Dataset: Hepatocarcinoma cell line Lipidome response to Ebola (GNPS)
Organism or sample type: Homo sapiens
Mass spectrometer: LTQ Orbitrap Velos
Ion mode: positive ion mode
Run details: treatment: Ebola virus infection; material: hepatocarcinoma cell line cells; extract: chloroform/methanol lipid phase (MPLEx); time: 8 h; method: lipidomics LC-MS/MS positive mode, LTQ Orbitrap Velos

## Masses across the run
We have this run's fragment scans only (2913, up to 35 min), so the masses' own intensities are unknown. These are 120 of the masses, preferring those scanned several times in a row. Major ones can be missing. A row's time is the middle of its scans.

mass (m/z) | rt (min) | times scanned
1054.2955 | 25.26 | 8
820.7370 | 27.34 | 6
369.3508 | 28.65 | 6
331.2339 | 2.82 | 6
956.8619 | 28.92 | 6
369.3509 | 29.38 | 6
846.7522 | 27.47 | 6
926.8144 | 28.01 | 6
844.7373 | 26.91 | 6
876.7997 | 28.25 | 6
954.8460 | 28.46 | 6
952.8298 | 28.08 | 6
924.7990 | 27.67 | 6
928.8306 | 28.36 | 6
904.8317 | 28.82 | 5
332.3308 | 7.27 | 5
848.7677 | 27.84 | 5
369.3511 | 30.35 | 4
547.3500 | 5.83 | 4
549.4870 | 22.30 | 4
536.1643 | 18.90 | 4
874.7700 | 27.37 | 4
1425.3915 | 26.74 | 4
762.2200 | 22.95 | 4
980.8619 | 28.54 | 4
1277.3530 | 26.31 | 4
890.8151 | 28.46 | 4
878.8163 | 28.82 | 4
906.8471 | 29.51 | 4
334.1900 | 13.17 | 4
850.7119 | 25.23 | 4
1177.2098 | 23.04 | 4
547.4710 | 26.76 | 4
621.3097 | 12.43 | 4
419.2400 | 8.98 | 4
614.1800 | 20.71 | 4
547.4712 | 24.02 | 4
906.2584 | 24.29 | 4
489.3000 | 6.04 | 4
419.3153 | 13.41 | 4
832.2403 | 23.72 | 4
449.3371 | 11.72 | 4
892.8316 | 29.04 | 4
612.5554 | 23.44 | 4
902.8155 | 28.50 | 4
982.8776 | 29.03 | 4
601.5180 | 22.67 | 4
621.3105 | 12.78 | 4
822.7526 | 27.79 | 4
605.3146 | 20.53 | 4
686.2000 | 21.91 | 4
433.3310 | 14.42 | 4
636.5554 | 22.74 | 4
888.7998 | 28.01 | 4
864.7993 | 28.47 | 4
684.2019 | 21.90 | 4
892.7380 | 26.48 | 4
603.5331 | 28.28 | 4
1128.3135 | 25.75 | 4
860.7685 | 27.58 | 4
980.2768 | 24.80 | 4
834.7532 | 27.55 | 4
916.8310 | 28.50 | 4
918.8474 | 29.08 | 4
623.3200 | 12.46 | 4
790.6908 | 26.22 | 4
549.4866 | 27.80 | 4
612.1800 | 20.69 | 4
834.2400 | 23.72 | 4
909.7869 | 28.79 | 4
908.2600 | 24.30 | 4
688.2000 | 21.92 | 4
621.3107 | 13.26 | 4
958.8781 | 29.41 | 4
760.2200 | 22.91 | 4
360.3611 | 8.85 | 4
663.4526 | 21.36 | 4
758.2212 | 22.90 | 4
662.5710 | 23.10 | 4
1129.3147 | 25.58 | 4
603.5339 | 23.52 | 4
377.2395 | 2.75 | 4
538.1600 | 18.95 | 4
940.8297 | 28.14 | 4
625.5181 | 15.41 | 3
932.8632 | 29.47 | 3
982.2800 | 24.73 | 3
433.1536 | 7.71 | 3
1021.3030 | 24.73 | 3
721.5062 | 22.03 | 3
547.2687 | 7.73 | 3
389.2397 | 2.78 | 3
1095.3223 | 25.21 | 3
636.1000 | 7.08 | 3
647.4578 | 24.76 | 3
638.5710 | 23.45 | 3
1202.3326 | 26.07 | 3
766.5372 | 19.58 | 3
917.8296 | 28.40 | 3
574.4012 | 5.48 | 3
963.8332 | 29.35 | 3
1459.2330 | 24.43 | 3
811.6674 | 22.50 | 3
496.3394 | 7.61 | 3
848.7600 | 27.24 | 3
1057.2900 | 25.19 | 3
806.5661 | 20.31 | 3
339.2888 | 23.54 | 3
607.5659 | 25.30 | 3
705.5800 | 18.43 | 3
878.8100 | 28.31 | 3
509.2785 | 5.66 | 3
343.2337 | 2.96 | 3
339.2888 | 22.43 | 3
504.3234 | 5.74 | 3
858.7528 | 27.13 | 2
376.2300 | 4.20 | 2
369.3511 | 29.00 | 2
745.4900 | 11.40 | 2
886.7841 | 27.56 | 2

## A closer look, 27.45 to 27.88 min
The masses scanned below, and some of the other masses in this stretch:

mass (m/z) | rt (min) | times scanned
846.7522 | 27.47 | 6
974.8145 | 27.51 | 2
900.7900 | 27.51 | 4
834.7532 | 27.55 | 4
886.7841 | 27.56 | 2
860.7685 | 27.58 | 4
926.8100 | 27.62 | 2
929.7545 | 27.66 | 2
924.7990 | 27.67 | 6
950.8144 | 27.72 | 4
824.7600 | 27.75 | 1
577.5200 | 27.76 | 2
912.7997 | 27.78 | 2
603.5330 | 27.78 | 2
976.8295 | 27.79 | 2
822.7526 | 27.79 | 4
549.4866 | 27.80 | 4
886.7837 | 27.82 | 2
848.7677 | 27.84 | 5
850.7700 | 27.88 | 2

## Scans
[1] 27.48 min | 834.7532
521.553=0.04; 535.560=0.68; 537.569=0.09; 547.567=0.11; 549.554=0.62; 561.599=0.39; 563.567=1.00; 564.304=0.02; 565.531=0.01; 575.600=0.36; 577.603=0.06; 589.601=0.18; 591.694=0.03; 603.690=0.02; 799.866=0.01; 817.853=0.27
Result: The ion is C52H100NO6+. This scan alone may not settle the call.

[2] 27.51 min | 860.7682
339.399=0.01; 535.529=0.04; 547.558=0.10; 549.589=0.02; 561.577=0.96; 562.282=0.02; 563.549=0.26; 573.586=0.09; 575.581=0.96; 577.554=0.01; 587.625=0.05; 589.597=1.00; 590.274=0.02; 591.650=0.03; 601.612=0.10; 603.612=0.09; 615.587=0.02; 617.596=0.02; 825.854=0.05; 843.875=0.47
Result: Ion formula probably C54H102NO6+.

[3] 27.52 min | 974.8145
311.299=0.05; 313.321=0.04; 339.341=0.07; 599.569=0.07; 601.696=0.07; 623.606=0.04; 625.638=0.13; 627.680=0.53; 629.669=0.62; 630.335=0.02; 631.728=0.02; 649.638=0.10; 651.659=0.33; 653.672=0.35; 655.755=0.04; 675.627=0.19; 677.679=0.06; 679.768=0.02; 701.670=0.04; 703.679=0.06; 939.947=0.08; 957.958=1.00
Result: Ion formula probably C63H108NO6+. This scan alone may not settle the call.

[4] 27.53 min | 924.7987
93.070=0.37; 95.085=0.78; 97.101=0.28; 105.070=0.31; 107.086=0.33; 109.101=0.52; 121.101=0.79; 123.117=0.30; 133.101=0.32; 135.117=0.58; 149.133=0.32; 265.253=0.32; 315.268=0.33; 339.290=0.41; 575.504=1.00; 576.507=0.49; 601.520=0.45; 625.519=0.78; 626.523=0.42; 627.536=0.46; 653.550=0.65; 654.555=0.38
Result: [M+NH4]+ of TG 56:6, C59H102O6 (rule-based lipid annotation).
Assigned peaks:
- 93.070 C7H9+
- 95.085 C7H11+
- 97.101 C7H13+
- 105.070 C8H9+
- 107.086 C8H11+
- 109.101 C8H13+
- 121.101 C9H13+
- 123.117 C9H15+
- 133.101 C10H13+
- 135.117 C10H15+
- 149.133 C11H17+
- 265.253 C18H33O+
- 315.268 C22H35O+
- 339.290 C21H39O3+
- 575.504 C37H67O4+
- 601.520 C39H69O4+
- 625.519 C41H69O4+
- 627.536 C41H71O4+
- 653.550 C43H73O4+

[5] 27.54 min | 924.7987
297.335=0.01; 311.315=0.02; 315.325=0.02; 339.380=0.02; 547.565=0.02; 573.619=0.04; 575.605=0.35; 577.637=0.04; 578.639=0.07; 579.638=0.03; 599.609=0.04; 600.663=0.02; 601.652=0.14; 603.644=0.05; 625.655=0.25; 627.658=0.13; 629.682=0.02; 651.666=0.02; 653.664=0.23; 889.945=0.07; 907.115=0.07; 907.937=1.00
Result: Ion formula probably C59H106NO6+. This scan alone may not settle the call.

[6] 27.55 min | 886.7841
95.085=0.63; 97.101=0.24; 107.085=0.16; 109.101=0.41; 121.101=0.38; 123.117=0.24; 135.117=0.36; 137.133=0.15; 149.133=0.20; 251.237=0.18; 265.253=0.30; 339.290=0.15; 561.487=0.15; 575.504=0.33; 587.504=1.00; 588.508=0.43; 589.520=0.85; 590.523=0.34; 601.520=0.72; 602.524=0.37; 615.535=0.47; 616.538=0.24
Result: [M+NH4]+ of TG 53:4, C56H100O6 (rule-based lipid annotation).
Assigned peaks:
- 95.085 C7H11+
- 97.101 C7H13+
- 107.085 C8H11+
- 109.101 C8H13+
- 121.101 C9H13+
- 123.117 C9H15+
- 135.117 C10H15+
- 137.133 C10H17+
- 149.133 C11H17+
- 251.237 C17H31O+
- 265.253 C18H33O+
- 339.290 C21H39O3+
- 561.487 C36H65O4+
- 575.504 C37H67O4+
- 587.504 C38H67O4+
- 589.520 C38H69O4+
- 601.520 C39H69O4+
- 615.535 C40H71O4+

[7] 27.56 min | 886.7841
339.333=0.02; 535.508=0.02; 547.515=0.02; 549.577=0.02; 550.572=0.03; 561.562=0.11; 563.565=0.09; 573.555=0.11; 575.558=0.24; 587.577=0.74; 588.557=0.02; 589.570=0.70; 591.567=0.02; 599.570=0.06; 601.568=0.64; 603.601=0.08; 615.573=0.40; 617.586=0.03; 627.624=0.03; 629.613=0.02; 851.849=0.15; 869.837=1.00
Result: The ion is C56H104NO6+. This scan alone may not settle the call.

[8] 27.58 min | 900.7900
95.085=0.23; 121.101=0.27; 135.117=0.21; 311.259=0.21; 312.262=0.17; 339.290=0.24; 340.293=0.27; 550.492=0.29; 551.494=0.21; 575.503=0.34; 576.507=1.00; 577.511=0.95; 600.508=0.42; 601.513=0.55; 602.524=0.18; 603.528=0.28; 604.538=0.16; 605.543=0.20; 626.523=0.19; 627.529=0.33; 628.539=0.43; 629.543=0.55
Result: Ion formula probably C57H104NO6+. The selected precursor is its M+2 isotope peak.

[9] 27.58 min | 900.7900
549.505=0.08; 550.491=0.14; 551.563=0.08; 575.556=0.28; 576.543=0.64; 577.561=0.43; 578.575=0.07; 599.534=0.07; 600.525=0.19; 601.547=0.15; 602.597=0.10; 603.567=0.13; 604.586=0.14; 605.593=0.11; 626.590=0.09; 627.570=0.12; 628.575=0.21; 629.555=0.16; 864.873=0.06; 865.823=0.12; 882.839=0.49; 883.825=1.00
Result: Ion formula probably C57H104NO6+. The selected precursor is its M+2 isotope peak.

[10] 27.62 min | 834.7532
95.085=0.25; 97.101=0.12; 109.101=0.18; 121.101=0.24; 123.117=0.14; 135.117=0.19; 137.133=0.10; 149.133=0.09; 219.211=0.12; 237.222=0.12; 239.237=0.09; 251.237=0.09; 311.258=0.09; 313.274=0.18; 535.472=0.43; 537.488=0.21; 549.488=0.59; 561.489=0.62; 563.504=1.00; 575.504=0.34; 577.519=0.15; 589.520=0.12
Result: triacylglycerol; TG 49:2; C52H96O6; [M+NH4]+.
Assigned peaks:
- 95.085 C7H11+
- 97.101 C7H13+
- 109.101 C8H13+
- 121.101 C9H13+
- 123.117 C9H15+
- 135.117 C10H15+
- 137.133 C10H17+
- 149.133 C11H17+
- 219.211 C16H27+
- 237.222 C16H29O+
- 239.237 C16H31O+
- 251.237 C17H31O+
- 311.258 C19H35O3+
- 313.274 C19H37O3+
- 535.472 C34H63O4+
- 537.488 C34H65O4+
- 549.488 C35H65O4+
- 561.489 C36H65O4+
- 563.504 C36H67O4+
- 575.504 C37H67O4+
- 577.519 C37H69O4+
- 589.520 C38H69O4+

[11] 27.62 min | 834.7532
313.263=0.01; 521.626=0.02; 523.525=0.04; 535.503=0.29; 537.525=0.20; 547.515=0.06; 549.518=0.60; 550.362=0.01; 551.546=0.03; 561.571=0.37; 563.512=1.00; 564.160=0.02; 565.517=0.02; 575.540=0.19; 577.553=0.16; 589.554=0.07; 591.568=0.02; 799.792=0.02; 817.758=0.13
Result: Ion formula probably C52H100NO6+. This scan alone may not settle the call.

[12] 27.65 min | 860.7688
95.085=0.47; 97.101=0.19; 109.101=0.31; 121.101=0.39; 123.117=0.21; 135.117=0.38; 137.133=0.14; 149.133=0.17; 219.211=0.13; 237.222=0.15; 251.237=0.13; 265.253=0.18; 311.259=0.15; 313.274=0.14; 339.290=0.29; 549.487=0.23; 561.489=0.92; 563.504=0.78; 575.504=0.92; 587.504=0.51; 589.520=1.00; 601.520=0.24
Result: triacylglycerol; TG 51:3; C54H98O6; [M+NH4]+.
Assigned peaks:
- 95.085 C7H11+
- 97.101 C7H13+
- 109.101 C8H13+
- 121.101 C9H13+
- 123.117 C9H15+
- 135.117 C10H15+
- 137.133 C10H17+
- 149.133 C11H17+
- 219.211 C16H27+
- 237.222 C16H29O+
- 251.237 C17H31O+
- 265.253 C18H33O+
- 311.259 C19H35O3+
- 313.274 C19H37O3+
- 339.290 C21H39O3+
- 549.487 C35H65O4+
- 561.489 C36H65O4+
- 563.504 C36H67O4+
- 575.504 C37H67O4+
- 587.504 C38H67O4+
- 589.520 C38H69O4+
- 601.520 C39H69O4+

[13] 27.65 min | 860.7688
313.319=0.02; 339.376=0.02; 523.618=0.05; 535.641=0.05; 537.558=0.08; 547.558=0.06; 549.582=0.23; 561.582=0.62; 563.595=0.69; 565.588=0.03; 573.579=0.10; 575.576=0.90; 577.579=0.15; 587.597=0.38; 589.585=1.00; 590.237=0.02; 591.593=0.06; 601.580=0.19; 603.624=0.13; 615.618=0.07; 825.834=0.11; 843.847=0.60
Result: Ion formula probably C54H102NO6+.

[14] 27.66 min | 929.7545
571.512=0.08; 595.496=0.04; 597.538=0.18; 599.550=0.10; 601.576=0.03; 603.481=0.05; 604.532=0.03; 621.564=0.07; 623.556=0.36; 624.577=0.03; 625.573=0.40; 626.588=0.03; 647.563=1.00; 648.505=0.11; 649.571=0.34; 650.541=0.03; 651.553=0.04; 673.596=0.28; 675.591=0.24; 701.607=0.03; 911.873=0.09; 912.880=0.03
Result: Comes out with scan 4, and the two masses fit one molecule, C59H102O6, as [M+NH4]+ there and [M+Na]+ here. So this ion is probably C59H102NaO6+.
Assigned peaks:
- 625.573 C46H73+
- 647.563 C41H75O5+

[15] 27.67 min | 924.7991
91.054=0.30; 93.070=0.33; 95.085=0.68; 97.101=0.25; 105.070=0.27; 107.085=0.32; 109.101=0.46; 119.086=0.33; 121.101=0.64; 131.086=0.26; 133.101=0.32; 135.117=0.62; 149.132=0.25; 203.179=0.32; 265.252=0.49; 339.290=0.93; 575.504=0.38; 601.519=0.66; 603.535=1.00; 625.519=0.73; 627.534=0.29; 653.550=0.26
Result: [M+NH4]+ of TG 56:6, C59H102O6 (rule-based lipid annotation). Sum composition; the individual chains are not resolved.
Assigned peaks:
- 91.054 C7H7+
- 93.070 C7H9+
- 95.085 C7H11+
- 97.101 C7H13+
- 105.070 C8H9+
- 107.085 C8H11+
- 109.101 C8H13+
- 119.086 C9H11+
- 121.101 C9H13+
- 131.086 C10H11+
- 133.101 C10H13+
- 135.117 C10H15+
- 149.132 C11H17+
- 203.179 C15H23+
- 265.252 C18H33O+
- 339.290 C21H39O3+
- 575.504 C37H67O4+
- 601.519 C39H69O4+
- 603.535 C39H71O4+
- 625.519 C41H69O4+
- 627.534 C41H71O4+
- 653.550 C43H73O4+

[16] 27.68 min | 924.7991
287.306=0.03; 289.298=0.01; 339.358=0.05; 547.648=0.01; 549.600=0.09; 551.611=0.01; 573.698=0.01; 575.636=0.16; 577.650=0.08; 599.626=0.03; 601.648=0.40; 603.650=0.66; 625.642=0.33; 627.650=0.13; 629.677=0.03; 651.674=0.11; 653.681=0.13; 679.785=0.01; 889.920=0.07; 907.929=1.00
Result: The ion is C59H106NO6+. This scan alone may not settle the call.

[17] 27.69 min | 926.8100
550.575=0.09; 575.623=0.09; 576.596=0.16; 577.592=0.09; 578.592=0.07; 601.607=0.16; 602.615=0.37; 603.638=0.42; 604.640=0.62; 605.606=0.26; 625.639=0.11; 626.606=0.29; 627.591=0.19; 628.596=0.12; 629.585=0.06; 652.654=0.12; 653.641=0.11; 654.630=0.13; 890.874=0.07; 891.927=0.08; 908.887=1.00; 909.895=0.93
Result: Ion formula probably C59H106NO6+. The selected precursor is its M+2 isotope peak.

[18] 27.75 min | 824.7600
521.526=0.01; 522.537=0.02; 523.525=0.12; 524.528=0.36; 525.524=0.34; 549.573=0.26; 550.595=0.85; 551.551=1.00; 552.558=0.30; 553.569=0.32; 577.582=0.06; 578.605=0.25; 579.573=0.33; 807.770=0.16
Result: Ion formula probably C51H100NO6+. The selected precursor is its M+2 isotope peak.

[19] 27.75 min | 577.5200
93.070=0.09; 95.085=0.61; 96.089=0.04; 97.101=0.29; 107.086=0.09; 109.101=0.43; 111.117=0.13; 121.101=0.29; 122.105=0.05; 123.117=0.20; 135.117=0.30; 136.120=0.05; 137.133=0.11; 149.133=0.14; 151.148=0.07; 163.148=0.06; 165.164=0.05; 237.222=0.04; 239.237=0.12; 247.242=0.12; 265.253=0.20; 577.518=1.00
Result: The ion is C37H69O4+. Likely class: Glycerolipids.
Assigned peaks:
- 93.070 C7H9+
- 95.085 C7H11+
- 97.101 C7H13+
- 107.086 C8H11+
- 109.101 C8H13+
- 111.117 C8H15+
- 121.101 C9H13+
- 123.117 C9H15+
- 135.117 C10H15+
- 137.133 C10H17+
- 149.133 C11H17+
- 151.148 C11H19+
- 163.148 C12H19+
- 165.164 C12H21+
- 237.222 C16H29O+
- 239.237 C16H31O+
- 247.242 C18H31+
- 265.253 C18H33O+
- 577.518 C37H69O4+ precursor

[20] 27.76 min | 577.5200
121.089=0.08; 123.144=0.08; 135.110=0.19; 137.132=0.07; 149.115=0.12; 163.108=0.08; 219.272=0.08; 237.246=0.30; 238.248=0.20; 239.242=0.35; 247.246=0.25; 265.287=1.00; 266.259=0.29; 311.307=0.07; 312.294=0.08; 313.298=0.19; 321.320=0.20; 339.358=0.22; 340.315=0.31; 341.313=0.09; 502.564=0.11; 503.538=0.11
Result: The ion is C37H69O4+. This scan alone may not settle the call.

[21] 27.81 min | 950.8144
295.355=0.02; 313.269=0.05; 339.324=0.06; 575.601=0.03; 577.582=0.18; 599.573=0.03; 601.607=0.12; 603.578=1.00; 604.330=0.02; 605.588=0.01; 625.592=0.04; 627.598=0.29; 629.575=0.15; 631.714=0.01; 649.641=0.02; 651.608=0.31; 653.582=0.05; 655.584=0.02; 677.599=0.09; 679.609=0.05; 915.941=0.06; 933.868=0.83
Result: Ion formula probably C61H108NO6+.

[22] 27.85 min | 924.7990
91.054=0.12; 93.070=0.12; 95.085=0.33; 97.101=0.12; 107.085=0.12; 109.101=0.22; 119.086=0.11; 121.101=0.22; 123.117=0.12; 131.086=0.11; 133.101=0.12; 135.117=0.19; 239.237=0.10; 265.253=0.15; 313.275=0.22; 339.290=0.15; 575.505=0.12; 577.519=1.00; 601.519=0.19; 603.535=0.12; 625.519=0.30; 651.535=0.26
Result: Lipid: TG 56:6 (C59H102O6, [M+NH4]+).
Assigned peaks:
- 91.054 C7H7+
- 93.070 C7H9+
- 95.085 C7H11+
- 97.101 C7H13+
- 107.085 C8H11+
- 109.101 C8H13+
- 119.086 C9H11+
- 121.101 C9H13+
- 123.117 C9H15+
- 131.086 C10H11+
- 133.101 C10H13+
- 135.117 C10H15+
- 239.237 C16H31O+
- 265.253 C18H33O+
- 313.275 C19H37O3+
- 339.290 C21H39O3+
- 575.505 C37H67O4+
- 577.519 C37H69O4+
- 601.519 C39H69O4+
- 603.535 C39H71O4+
- 625.519 C41H69O4+
- 651.535 C43H71O4+

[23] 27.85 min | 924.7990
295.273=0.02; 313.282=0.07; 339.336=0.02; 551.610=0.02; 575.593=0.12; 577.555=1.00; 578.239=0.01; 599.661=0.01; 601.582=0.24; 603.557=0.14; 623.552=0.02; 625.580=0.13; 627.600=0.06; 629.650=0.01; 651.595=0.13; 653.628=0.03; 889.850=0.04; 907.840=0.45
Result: Ion formula probably C59H106NO6+.
Assigned peaks:
- 577.555 C38H73O3+
- 603.557 C36H75O6+
- 625.580 C42H75NO2+•
- 651.595 C41H79O5+

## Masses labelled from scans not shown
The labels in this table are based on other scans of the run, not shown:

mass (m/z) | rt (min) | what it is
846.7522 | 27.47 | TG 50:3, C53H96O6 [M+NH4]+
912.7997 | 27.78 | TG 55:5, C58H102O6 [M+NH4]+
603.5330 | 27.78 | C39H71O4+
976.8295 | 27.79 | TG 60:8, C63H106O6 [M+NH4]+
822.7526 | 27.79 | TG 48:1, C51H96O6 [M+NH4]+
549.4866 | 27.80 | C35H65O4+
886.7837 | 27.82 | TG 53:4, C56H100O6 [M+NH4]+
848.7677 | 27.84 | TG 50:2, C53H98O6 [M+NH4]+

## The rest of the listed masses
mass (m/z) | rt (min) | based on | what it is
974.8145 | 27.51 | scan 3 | tentatively C63H108NO6+
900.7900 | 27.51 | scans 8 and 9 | perhaps an isotope peak of C57H104NO6+
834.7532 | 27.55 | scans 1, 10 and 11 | TG 49:2, C52H96O6 [M+NH4]+
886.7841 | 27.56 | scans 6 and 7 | TG 53:4, C56H100O6 [M+NH4]+
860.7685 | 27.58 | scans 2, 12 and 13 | TG 51:3, C54H98O6 [M+NH4]+
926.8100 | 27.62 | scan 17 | perhaps an isotope peak of C59H106NO6+
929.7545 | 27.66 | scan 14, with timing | probably [M+Na]+ of the molecule that gives 924.7990 (TG 56:6)
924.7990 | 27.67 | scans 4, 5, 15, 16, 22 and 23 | TG 56:6, C59H102O6 [M+NH4]+
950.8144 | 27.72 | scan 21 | tentatively C61H108NO6+
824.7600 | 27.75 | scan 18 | perhaps an isotope peak of C51H100NO6+
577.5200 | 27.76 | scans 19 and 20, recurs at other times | C37H69O4+ (perhaps background, or a peak's tail)
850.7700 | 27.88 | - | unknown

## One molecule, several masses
- At 27.67 min, 2 masses probably come from one molecule, TG 56:6 (C59H102O6): 924.7990 [M+NH4]+ and 929.7545 [M+Na]+.